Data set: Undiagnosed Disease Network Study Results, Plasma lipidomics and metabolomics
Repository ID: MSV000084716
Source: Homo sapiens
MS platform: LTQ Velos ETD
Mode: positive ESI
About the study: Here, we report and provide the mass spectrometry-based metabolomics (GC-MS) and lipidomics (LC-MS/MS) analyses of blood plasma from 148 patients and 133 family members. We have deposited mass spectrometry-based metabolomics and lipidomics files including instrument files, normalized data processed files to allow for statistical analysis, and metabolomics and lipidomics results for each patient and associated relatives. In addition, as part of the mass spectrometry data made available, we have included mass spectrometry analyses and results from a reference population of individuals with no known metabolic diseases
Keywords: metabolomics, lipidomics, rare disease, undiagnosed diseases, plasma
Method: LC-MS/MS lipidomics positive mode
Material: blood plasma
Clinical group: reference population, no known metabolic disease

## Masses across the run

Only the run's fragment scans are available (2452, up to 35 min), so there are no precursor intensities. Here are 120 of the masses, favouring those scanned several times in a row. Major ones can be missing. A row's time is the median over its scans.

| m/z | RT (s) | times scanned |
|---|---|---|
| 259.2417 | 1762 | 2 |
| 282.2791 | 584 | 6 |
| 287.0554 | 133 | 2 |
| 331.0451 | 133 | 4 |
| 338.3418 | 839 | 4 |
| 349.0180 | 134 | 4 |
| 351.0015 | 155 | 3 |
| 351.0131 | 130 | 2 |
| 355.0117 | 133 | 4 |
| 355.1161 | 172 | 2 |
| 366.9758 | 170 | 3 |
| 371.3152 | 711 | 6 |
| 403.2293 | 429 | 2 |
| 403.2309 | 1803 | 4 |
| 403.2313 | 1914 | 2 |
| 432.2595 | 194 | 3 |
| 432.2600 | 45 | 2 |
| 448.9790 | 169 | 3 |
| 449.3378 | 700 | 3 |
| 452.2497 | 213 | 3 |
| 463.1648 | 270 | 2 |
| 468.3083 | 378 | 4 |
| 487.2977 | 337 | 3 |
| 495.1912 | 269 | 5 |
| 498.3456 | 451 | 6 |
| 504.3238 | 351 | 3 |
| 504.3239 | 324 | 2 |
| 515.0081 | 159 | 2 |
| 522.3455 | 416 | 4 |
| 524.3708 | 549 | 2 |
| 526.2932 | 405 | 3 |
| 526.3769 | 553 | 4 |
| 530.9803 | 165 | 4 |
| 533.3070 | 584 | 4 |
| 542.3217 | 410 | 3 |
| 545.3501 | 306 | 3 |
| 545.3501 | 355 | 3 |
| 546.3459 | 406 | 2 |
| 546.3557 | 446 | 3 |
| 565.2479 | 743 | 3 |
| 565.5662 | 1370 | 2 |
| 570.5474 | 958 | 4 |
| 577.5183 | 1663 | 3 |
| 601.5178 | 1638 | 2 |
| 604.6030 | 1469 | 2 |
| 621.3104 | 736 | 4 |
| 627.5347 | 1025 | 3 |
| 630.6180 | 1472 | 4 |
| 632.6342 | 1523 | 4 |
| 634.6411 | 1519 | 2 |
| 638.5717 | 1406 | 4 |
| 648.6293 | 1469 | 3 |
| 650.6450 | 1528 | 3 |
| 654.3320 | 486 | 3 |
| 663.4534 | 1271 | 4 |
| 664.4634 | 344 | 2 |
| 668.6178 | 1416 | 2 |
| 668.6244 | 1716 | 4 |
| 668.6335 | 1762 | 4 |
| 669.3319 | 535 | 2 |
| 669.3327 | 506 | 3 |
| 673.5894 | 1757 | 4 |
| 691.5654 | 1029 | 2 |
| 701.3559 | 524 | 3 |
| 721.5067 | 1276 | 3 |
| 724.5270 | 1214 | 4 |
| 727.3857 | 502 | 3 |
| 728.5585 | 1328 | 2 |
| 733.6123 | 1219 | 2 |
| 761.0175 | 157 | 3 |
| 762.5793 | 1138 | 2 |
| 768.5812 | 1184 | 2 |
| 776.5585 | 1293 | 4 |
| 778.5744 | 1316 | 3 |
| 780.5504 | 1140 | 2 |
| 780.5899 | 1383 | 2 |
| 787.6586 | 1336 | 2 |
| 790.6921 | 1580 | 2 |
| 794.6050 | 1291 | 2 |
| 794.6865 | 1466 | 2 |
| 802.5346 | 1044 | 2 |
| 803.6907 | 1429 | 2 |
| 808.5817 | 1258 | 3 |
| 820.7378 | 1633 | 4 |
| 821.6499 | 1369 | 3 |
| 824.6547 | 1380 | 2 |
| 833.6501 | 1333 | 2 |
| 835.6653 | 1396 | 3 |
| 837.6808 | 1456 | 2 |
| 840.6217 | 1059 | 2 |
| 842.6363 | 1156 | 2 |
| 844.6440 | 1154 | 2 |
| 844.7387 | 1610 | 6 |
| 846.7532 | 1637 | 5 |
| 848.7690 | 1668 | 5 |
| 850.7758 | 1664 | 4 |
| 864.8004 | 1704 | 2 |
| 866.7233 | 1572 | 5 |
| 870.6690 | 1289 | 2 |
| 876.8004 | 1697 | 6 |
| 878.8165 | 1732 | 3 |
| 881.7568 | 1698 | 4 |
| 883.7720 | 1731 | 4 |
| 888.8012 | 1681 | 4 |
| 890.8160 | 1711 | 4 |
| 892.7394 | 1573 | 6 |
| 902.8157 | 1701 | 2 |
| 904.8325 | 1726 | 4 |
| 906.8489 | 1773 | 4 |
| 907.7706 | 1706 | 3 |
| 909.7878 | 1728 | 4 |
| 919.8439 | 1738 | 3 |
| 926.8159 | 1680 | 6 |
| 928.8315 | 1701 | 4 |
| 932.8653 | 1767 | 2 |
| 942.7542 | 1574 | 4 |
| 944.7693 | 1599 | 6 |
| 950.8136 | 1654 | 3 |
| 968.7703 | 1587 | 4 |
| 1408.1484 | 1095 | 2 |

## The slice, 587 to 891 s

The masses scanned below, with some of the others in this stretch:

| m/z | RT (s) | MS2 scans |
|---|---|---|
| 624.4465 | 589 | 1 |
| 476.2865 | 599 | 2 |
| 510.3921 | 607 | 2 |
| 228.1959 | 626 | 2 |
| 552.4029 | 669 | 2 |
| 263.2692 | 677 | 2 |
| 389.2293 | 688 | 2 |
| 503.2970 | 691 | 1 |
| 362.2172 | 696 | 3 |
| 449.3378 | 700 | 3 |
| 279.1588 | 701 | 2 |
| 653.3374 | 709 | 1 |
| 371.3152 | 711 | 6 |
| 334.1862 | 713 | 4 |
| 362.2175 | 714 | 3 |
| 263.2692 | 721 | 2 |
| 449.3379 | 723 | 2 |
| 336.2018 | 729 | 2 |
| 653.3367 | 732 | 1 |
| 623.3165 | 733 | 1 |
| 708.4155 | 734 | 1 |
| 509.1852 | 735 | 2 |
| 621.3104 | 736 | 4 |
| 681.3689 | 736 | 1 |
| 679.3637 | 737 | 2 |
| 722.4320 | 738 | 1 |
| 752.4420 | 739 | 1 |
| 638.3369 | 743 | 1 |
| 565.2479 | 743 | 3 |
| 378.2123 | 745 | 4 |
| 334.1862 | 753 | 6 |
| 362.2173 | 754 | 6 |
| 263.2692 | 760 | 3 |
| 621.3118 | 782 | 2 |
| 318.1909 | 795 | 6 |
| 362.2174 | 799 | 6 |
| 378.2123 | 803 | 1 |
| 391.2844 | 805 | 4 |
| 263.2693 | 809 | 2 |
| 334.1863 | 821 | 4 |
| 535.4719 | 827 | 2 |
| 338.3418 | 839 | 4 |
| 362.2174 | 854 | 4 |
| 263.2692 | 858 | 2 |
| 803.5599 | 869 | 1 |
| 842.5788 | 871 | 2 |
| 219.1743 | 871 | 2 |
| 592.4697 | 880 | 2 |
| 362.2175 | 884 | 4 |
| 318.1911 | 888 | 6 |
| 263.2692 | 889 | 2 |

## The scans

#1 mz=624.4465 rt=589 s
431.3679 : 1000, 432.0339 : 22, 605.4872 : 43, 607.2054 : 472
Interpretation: C35H62NO8+; most likely C35H58O8 as [M+NH4]+. No structure assigned. Estimated probability 0.76. Class: Prenol lipids. A better scan would help confirm this.
Candidates for C35H58O8 [M+NH4]+, with the chance of each:
Cc1c(C)c2c(c(C)c1OC1OC(C(=O)O)C(O)C(O)C1O)CCC(C)(CCCC(C)CCCC(C)CCCC(C)C)O2 (in silico) 11%
not listed 89%

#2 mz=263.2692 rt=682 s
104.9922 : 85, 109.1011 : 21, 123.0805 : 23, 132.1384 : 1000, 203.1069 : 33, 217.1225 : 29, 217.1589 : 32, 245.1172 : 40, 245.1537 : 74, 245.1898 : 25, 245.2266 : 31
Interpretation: Tentative composition C14H35N2O2+. Estimated probability 0.74.

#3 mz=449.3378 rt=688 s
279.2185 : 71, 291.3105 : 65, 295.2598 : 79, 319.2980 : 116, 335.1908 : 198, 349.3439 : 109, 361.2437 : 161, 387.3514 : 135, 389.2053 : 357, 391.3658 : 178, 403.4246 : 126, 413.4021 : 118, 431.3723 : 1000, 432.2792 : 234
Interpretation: Tentative composition C26H45N2O4+. A better scan would help confirm this.

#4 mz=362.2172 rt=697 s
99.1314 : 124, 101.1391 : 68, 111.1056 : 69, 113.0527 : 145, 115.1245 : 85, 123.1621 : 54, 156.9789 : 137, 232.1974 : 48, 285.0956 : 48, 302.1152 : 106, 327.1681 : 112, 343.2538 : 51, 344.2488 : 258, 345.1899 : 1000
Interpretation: Mass differences fit NH3 to 345.1899. C17H32NO7+; most likely C17H28O7 as [M+NH4]+. No structure assigned. A better scan would help confirm this. Estimated probability 0.75.

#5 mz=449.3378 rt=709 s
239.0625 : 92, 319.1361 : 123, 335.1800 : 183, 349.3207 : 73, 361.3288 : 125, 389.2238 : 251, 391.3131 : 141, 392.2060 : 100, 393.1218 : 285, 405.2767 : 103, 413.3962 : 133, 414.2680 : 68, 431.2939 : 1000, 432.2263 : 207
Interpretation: Tentative composition C26H45N2O4+. A better scan would help confirm this.

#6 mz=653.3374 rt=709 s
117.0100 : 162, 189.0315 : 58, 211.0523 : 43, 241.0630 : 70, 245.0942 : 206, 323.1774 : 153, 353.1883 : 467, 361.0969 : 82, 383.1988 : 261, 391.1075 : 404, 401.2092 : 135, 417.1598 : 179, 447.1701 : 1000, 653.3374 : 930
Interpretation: Candidate ion formulas, none certain: C34H55O8P2+ 0.11. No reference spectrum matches.

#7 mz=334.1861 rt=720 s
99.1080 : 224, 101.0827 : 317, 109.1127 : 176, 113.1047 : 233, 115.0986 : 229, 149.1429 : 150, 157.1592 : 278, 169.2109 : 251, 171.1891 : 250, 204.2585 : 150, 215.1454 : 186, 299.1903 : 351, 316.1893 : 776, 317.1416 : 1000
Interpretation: The ion is C15H28NO7+. A better scan would help confirm this.

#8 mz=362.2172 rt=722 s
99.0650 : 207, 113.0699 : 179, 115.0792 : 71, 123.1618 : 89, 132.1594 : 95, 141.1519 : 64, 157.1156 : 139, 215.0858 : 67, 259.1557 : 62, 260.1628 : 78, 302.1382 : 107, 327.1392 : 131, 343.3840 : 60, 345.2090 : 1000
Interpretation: The ion is C17H32NO7+. A better scan would help confirm this.

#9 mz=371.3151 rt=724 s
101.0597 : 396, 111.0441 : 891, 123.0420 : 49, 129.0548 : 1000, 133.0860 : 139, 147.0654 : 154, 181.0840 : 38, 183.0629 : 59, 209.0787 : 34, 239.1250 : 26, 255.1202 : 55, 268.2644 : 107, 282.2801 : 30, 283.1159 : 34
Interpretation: Assigned ions: 147.0654 C6H11O4+, 129.0548 C6H9O3+, 111.0441 C6H7O2+, 101.0597 C5H9O2+. Tentatively Di(2-ethylhexyl) adipate, CCCCC(CC)COC(=O)CCCCC(=O)OCC(CC)CCCC (C22H42O4, [M+H]+). Estimated probability 0.67. Class: Fatty Acyls.
Candidates for C22H42O4 [M+H]+, with the chance of each:
Di(2-ethylhexyl) adipate, CCCCC(CC)COC(=O)CCCCC(=O)OCC(CC)CCCC 67%
Dioctyl adipate, CCCCCCCCOC(=O)CCCCC(=O)OCCCCCCCC 11%
not listed 22%

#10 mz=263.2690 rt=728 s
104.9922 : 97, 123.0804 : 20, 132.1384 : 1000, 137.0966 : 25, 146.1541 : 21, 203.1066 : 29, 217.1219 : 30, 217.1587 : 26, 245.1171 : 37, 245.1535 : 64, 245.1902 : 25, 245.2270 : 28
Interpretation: Tentative composition C14H35N2O2+. Estimated probability 0.74.

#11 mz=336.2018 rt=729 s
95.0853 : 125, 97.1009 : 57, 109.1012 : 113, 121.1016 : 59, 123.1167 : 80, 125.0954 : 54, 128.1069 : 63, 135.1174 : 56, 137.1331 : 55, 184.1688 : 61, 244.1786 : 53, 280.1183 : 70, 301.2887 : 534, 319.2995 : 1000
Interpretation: Tentative composition C15H30NO7+. Another ion of the same compound would help confirm this.

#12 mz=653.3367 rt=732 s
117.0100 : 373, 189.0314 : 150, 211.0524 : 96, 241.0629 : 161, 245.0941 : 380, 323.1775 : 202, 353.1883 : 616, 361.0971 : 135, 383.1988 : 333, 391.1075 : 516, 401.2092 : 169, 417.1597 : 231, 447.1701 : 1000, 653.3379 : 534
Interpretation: Fragment formulas: 447.1701 C20H33O7P2+, 417.1597 C19H31O6P2+, 391.1075 C16H25O7P2+, 383.1988 C20H32O5P+, 353.1883 C19H30O4P+, 245.0941 C11H18O4P+. Tentative composition C34H55O8P2+. Estimated probability 0.57.

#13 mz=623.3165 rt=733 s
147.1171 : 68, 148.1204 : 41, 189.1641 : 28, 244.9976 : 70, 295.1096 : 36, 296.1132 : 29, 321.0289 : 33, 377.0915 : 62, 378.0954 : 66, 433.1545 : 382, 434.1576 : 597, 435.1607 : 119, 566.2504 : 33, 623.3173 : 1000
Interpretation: Tentative composition C33H51O7P2+. The selected precursor is its M+2 isotope peak.

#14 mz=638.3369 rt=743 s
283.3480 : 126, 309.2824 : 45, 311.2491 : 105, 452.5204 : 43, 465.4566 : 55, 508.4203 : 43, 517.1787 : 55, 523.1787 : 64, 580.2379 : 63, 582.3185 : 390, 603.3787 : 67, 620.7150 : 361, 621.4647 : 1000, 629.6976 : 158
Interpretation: The ion is C33H54NO7P2+. Another ion of the same compound would help confirm this. Much of the strong signal is not assigned to this ion.

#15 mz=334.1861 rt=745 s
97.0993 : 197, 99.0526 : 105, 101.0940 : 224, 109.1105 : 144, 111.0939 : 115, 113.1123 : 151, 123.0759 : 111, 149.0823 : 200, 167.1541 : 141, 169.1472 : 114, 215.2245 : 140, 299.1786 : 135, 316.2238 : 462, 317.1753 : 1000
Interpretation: The ion is C15H28NO7+. A better scan would help confirm this.

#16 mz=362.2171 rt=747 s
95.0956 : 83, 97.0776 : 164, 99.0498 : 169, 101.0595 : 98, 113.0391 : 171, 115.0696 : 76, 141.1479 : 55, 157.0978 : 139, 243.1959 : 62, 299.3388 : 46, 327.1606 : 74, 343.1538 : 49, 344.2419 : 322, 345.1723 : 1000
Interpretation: The ion is C17H32NO7+. A better scan would help confirm this.

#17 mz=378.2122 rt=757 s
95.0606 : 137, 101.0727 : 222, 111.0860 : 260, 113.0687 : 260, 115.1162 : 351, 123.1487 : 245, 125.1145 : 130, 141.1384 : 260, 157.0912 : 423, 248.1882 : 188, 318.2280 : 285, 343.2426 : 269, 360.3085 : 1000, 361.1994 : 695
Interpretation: Tentative composition C17H32NO8+. A better scan would help confirm this.

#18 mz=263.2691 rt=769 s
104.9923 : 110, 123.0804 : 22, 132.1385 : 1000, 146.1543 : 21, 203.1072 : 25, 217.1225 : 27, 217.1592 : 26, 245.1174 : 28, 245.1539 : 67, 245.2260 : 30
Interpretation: Tentative composition C14H35N2O2+. Estimated probability 0.74.

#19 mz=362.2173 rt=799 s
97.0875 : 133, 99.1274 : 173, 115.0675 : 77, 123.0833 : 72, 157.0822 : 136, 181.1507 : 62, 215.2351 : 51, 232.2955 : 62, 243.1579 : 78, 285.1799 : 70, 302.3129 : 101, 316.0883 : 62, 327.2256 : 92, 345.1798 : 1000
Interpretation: The ion is C17H32NO7+. A better scan would help confirm this.

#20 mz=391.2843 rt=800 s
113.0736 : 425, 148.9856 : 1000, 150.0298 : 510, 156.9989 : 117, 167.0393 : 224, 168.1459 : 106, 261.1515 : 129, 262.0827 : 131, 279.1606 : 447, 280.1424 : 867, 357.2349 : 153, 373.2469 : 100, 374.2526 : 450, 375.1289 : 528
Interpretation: Tentative composition C24H39O4+. A better scan would help confirm this. Much of the strong signal is not assigned to this ion.

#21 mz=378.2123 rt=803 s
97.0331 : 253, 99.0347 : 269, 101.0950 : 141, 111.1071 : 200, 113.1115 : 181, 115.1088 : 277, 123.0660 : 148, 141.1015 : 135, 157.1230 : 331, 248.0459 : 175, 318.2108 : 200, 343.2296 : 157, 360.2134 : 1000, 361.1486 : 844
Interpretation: Tentative composition C17H32NO8+. A better scan would help confirm this.

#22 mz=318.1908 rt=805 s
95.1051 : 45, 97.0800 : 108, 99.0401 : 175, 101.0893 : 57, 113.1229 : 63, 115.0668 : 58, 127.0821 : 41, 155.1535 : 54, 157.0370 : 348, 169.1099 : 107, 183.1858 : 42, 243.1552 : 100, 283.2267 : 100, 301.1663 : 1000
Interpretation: Tentative composition C15H28NO6+.

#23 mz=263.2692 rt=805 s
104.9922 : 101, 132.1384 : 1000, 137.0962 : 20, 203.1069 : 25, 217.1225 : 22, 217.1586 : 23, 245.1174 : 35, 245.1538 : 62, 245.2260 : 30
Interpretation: Tentative composition C14H35N2O2+. Estimated probability 0.74.

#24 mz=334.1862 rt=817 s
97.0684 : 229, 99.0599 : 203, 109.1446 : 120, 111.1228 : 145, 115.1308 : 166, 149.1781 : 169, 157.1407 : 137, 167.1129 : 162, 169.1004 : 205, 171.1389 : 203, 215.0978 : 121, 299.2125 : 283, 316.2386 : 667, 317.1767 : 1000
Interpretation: The ion is C15H28NO7+. A better scan would help confirm this.

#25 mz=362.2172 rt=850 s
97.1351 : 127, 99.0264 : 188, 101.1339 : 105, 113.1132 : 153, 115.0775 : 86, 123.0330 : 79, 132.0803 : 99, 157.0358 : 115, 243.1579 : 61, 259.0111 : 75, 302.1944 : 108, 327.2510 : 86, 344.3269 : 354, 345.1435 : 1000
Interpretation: The ion is C17H32NO7+. A better scan would help confirm this.

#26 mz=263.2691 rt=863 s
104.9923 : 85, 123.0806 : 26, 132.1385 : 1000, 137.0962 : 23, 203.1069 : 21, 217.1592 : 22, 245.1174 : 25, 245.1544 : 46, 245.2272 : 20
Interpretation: Tentative composition C14H35N2O2+. Estimated probability 0.74.

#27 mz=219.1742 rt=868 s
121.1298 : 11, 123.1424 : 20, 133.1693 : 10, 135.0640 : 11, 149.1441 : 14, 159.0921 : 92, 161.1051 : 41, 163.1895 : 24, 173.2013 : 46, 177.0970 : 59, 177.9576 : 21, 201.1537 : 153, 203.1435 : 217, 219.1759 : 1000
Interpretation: Tentative composition C15H23O+.

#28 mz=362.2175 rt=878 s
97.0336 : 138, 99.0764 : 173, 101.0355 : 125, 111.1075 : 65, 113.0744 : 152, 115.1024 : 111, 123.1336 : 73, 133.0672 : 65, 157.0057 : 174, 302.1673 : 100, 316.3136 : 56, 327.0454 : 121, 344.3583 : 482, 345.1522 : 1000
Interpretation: The ion is C17H32NO7+. A better scan would help confirm this.

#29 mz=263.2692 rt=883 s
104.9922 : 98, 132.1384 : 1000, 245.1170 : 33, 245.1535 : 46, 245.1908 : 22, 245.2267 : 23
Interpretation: Tentative composition C14H35N2O2+. Estimated probability 0.74.

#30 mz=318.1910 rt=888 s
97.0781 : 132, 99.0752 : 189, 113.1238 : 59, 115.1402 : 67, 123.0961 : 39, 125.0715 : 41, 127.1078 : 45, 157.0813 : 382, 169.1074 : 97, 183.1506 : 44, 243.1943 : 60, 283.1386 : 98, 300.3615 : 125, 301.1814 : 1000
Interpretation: The ion is C15H28NO6+. A better scan would help confirm this. Much of the strong signal is not assigned to this ion.

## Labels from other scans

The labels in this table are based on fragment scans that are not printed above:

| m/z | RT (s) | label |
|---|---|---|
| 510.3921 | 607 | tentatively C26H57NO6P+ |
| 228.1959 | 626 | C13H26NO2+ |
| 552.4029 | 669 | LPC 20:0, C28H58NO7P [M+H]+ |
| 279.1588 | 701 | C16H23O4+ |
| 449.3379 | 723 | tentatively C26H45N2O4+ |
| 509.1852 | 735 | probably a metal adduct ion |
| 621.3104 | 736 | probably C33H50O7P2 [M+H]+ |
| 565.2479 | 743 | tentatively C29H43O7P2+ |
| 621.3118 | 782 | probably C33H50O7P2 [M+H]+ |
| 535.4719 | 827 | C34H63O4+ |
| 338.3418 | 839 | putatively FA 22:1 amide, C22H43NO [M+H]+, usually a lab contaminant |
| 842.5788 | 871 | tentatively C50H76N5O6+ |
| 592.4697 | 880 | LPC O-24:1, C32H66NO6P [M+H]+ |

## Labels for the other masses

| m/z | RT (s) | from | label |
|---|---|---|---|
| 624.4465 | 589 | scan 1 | probably C35H58O8 [M+NH4]+ |
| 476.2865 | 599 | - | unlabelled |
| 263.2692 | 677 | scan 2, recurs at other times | tentatively C14H35N2O2+ (perhaps background, or a peak's tail) |
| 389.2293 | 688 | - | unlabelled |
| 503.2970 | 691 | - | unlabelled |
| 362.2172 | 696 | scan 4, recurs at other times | probably C17H28O7 [M+NH4]+ (perhaps background, or a peak's tail) |
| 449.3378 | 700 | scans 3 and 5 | tentatively C26H45N2O4+ |
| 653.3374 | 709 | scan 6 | unlabelled |
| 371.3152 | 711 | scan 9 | tentatively Di(2-ethylhexyl) adipate, C22H42O4 [M+H]+, usually a lab contaminant |
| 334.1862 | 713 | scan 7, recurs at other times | probably C15H28NO7+ (perhaps background, or a peak's tail) |
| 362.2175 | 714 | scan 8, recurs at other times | probably C17H32NO7+ (perhaps background, or a peak's tail) |
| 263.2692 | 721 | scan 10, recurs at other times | tentatively C14H35N2O2+ (perhaps background, or a peak's tail) |
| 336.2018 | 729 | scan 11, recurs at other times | tentatively C15H30NO7+ (perhaps background, or a peak's tail) |
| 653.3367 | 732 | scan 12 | tentatively C34H55O8P2+ |
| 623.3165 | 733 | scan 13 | perhaps an isotope peak of C33H51O7P2+ |
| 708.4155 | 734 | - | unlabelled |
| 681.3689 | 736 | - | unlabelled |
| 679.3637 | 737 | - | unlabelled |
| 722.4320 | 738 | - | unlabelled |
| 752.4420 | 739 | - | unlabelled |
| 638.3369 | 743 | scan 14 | probably C33H54NO7P2+ (the spectrum may be mixed) |
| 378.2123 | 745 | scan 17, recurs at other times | tentatively C17H32NO8+ (perhaps background, or a peak's tail) |
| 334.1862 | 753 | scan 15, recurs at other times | probably C15H28NO7+ (perhaps background, or a peak's tail) |
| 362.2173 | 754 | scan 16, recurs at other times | probably C17H32NO7+ (perhaps background, or a peak's tail) |
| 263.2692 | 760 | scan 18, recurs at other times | tentatively C14H35N2O2+ (perhaps background, or a peak's tail) |
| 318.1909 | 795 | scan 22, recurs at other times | tentatively C15H28NO6+ (perhaps background, or a peak's tail) |
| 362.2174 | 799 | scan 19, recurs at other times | probably C17H32NO7+ (perhaps background, or a peak's tail) |
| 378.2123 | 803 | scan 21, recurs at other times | tentatively C17H32NO8+ (perhaps background, or a peak's tail) |
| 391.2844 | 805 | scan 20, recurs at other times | tentatively C24H39O4+ (the spectrum may be mixed) (perhaps background, or a peak's tail) |
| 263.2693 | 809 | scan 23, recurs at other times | tentatively C14H35N2O2+ (perhaps background, or a peak's tail) |
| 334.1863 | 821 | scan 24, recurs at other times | probably C15H28NO7+ (perhaps background, or a peak's tail) |
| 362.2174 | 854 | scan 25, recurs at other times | probably C17H32NO7+ (perhaps background, or a peak's tail) |
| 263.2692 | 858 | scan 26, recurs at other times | tentatively C14H35N2O2+ (perhaps background, or a peak's tail) |
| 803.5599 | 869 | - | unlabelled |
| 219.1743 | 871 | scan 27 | tentatively C15H23O+ |
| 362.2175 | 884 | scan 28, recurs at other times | probably C17H32NO7+ (perhaps background, or a peak's tail) |
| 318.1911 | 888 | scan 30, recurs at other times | probably C15H28NO6+ (the spectrum may be mixed) (perhaps background, or a peak's tail) |
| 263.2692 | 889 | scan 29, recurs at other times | tentatively C14H35N2O2+ (perhaps background, or a peak's tail) |